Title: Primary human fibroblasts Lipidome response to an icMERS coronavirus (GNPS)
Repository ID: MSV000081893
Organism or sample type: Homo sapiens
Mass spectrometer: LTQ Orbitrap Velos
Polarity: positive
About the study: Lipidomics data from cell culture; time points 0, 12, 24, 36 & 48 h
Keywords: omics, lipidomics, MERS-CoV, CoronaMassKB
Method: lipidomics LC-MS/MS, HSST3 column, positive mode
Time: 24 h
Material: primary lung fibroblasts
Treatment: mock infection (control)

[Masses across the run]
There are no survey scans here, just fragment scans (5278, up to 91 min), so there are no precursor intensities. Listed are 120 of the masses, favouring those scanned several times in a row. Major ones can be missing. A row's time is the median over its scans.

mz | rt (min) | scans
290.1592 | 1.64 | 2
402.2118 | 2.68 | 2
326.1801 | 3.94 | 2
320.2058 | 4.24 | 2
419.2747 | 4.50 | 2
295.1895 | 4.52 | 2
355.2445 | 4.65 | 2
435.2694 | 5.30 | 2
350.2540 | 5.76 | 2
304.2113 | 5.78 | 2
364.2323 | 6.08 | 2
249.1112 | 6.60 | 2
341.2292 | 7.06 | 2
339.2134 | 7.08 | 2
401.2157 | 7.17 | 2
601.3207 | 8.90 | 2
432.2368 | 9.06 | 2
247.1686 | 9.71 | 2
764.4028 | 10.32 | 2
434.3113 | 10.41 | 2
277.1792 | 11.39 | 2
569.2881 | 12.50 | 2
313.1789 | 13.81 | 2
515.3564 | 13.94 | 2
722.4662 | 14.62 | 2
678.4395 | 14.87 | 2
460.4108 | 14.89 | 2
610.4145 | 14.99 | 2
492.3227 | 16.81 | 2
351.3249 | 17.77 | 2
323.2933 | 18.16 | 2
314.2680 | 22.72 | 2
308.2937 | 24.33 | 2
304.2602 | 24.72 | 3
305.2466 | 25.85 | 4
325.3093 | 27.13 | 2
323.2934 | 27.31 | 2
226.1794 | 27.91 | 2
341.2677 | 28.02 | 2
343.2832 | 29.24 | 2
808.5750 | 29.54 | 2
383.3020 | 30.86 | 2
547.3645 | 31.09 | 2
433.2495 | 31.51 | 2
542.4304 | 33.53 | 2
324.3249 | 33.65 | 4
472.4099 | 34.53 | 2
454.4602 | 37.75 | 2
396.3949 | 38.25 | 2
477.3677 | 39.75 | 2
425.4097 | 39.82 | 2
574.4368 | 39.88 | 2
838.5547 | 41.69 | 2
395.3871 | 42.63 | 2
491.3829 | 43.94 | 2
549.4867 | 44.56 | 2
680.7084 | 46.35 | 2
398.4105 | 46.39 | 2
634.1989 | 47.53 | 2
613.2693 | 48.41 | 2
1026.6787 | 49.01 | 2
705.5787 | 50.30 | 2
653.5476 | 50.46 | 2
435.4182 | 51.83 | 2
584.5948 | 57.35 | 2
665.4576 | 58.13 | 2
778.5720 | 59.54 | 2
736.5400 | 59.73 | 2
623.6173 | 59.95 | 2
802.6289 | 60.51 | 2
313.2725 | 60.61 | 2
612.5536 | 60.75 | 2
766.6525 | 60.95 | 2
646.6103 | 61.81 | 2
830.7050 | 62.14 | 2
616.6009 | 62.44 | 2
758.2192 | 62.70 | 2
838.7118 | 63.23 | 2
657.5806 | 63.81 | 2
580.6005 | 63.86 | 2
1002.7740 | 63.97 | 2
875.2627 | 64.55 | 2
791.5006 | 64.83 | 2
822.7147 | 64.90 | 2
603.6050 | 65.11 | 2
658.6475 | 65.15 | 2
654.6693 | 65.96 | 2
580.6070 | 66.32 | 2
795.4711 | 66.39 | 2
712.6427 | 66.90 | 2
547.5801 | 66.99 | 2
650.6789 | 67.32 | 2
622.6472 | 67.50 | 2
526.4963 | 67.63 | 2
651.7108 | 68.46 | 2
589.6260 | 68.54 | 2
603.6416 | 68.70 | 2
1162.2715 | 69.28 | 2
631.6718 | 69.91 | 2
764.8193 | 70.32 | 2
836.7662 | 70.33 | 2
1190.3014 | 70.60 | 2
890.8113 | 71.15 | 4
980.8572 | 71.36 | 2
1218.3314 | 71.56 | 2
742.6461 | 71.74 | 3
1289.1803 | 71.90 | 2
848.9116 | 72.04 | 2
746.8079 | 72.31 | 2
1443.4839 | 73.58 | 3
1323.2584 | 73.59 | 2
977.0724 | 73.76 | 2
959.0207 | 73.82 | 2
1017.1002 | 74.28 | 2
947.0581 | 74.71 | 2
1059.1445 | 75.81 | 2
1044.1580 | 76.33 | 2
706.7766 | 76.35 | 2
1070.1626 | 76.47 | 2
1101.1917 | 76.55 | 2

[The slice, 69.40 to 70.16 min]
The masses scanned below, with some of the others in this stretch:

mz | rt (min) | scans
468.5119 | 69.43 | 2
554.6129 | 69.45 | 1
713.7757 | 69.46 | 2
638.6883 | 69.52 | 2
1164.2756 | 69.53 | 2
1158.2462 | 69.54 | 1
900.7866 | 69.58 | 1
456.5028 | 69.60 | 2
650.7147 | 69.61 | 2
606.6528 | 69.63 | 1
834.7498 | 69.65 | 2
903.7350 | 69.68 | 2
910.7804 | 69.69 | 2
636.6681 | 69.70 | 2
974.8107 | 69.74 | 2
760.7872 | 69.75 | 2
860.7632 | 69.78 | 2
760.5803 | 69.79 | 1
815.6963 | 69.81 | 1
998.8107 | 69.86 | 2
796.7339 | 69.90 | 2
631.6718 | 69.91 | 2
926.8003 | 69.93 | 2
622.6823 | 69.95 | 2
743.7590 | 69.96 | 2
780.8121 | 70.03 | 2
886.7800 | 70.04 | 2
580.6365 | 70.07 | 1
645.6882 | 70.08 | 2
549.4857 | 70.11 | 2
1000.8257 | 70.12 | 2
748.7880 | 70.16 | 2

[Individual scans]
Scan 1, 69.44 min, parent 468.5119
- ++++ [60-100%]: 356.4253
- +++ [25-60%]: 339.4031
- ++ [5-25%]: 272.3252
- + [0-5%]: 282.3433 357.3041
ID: Composition C31H66NO+; not identified further. A better scan would help confirm this.

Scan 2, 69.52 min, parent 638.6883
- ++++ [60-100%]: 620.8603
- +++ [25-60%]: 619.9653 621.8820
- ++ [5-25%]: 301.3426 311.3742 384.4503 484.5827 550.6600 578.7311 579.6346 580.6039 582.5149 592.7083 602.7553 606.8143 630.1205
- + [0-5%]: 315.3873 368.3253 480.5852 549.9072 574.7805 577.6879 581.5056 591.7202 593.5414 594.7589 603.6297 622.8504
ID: Reads as inorganic or metal-containing ion. Confidence 0.65.

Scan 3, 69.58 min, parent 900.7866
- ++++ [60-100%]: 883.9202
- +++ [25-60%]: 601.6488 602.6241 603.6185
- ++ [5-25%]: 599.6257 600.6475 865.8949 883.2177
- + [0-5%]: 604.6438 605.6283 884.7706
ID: Best ion formula, uncertain: C57H104NO6+. What was isolated is the M+2 isotope of that ion.

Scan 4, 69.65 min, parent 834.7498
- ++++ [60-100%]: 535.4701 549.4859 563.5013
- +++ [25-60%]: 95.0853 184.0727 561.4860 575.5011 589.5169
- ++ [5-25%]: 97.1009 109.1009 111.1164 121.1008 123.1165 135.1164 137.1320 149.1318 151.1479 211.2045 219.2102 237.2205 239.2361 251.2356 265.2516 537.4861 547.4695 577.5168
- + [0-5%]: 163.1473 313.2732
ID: Level 3: TG 49:2 | C52H96O6 | [M+NH4]+.

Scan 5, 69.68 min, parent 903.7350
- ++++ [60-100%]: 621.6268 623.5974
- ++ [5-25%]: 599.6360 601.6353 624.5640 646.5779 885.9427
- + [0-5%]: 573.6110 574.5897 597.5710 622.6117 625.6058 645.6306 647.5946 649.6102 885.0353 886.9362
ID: C57H100NaO6+; most likely C57H100O6 as [M+Na]+. No structure assigned. Confidence 0.92. Class: Glycerolipids. A better scan would help confirm this.

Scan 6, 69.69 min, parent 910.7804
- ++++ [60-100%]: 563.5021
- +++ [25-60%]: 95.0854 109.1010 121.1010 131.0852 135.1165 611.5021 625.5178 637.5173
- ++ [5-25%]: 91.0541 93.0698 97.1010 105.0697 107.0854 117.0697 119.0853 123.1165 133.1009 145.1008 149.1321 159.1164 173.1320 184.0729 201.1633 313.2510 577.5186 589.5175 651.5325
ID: triacylglycerol; TG 55:6; C58H100O6; [M+NH4]+.

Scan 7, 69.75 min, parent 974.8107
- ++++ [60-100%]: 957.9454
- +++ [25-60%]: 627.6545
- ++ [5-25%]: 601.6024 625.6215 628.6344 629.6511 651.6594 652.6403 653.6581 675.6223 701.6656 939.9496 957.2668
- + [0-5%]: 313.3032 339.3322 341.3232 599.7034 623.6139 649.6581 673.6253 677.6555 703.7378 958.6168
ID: Best ion formula, uncertain: C63H108NO6+.

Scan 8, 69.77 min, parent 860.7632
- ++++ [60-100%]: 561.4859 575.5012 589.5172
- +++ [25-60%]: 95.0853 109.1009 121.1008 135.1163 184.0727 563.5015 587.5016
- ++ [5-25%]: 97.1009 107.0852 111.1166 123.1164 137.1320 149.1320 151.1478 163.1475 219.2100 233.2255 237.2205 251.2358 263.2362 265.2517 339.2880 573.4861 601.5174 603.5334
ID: Lipid: TG 51:3 (C54H98O6, [M+NH4]+).

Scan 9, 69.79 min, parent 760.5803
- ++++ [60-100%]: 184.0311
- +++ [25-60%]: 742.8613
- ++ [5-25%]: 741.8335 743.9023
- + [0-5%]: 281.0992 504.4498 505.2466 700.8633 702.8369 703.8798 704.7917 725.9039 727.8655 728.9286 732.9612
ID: A weak lead: PC 34:1, C42H83NO8P, [M]+. Confidence 0.69.

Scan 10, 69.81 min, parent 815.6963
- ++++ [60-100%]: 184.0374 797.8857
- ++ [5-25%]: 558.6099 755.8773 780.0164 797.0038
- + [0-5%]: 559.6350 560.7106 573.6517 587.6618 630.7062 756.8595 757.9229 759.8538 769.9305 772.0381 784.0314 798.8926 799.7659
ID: Best ion formula, uncertain: C47H96N2O6P+. Confidence 0.81.

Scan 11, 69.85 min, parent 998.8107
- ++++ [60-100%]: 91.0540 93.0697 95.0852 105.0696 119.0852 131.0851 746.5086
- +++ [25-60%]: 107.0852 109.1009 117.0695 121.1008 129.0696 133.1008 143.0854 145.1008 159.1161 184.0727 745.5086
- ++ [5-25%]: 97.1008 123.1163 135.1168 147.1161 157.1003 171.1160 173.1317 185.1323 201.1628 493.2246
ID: C65H104O6, [M+NH4]+: TG 62:11 or an isomer (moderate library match). Class: triacylglycerol.

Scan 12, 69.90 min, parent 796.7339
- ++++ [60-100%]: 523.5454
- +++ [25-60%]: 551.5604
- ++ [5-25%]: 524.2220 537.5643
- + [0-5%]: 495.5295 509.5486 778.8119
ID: Best ion formula, uncertain: C49H98NO6+. Confidence 0.86.

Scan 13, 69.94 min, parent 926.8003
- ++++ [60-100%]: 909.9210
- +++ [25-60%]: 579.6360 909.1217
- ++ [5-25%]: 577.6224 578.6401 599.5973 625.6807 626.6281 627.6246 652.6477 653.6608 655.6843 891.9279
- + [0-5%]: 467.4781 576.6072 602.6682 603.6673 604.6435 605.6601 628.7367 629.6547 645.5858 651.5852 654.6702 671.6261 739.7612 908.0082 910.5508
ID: Best ion formula, uncertain: C59H106NO6+. What was isolated is the M+2 isotope of that ion.

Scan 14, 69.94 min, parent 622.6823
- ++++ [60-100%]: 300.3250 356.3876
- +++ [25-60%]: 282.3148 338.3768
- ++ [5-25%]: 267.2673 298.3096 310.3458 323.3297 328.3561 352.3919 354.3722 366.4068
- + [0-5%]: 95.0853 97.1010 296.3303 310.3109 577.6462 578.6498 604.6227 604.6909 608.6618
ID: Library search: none. Tentative formulas, best first: C42H88NO+, score 0.77.

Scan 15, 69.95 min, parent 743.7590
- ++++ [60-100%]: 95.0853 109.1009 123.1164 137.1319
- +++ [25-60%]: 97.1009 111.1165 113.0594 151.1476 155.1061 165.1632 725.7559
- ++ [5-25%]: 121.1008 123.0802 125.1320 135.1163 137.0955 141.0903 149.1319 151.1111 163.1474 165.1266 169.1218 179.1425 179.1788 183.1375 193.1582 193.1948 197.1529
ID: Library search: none. Tentative formulas, best first: C51H99O2+, score 0.69. The first would be C51H98O2 as [M+H]+. Low-mass fragments fit 151.1476 C11H19+, 137.1319 C10H17+, 123.1164 C9H15+, 109.1009 C8H13+, 95.0853 C7H11+.

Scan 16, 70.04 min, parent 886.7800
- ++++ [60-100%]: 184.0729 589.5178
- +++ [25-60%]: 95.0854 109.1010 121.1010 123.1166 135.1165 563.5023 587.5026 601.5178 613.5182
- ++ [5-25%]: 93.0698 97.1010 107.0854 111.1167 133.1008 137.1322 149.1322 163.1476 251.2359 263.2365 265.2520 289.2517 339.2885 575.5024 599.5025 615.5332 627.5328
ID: Level 3: TG 53:4 | C56H100O6 | [M+NH4]+.

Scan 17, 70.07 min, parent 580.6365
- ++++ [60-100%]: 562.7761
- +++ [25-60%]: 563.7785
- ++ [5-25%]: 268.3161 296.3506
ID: Reads as inorganic or metal-containing ion. A better scan would help confirm this. Confidence 0.78.

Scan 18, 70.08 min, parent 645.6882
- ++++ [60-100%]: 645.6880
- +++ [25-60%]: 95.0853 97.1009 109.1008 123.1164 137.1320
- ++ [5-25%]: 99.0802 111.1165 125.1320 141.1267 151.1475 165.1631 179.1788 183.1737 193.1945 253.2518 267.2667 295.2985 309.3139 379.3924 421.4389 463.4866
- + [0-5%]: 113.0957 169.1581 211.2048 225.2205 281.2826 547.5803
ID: Best ion formula, uncertain: C45H89O+. Confidence 0.56.

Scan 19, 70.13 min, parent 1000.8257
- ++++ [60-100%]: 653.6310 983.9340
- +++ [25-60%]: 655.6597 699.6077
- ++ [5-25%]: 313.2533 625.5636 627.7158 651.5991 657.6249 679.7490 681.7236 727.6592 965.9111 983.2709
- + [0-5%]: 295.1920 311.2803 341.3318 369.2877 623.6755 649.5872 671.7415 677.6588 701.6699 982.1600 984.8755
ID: Best ion formula, uncertain: C65H110NO6+. Confidence 0.75.

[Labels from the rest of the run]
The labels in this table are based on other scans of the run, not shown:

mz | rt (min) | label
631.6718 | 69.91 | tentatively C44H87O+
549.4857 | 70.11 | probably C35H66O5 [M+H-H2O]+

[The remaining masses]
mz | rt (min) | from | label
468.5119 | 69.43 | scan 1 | probably C31H66NO+
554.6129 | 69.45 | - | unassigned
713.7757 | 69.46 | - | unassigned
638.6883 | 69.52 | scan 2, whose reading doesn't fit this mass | unassigned
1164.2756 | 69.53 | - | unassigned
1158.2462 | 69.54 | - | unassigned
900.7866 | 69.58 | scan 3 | perhaps an isotope peak of C57H104NO6+
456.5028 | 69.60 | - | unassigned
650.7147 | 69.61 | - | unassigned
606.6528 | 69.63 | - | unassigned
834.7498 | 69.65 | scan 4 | TG 49:2, C52H96O6 [M+NH4]+
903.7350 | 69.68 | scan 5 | probably C57H100O6 [M+Na]+
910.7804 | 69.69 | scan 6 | TG 55:6, C58H100O6 [M+NH4]+
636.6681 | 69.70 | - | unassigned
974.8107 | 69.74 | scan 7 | tentatively C63H108NO6+
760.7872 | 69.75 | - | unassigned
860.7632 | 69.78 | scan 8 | TG 51:3, C54H98O6 [M+NH4]+
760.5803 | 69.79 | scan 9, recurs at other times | tentatively PC 34:1, C42H83NO8P [M]+ (perhaps background, or a peak's tail)
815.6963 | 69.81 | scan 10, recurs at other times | tentatively C47H96N2O6P+ (perhaps background, or a peak's tail)
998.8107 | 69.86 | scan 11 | tentatively TG 62:11 or an isomer, C65H104O6 [M+NH4]+
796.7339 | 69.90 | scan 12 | tentatively C49H98NO6+
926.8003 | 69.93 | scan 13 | perhaps an isotope peak of C59H106NO6+
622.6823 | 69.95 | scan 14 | unassigned
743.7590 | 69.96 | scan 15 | unassigned
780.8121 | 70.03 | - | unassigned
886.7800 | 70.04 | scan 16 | TG 53:4, C56H100O6 [M+NH4]+
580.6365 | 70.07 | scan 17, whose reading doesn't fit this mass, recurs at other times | unassigned (perhaps background, or a peak's tail)
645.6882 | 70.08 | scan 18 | tentatively C45H89O+
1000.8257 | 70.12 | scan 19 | tentatively C65H110NO6+
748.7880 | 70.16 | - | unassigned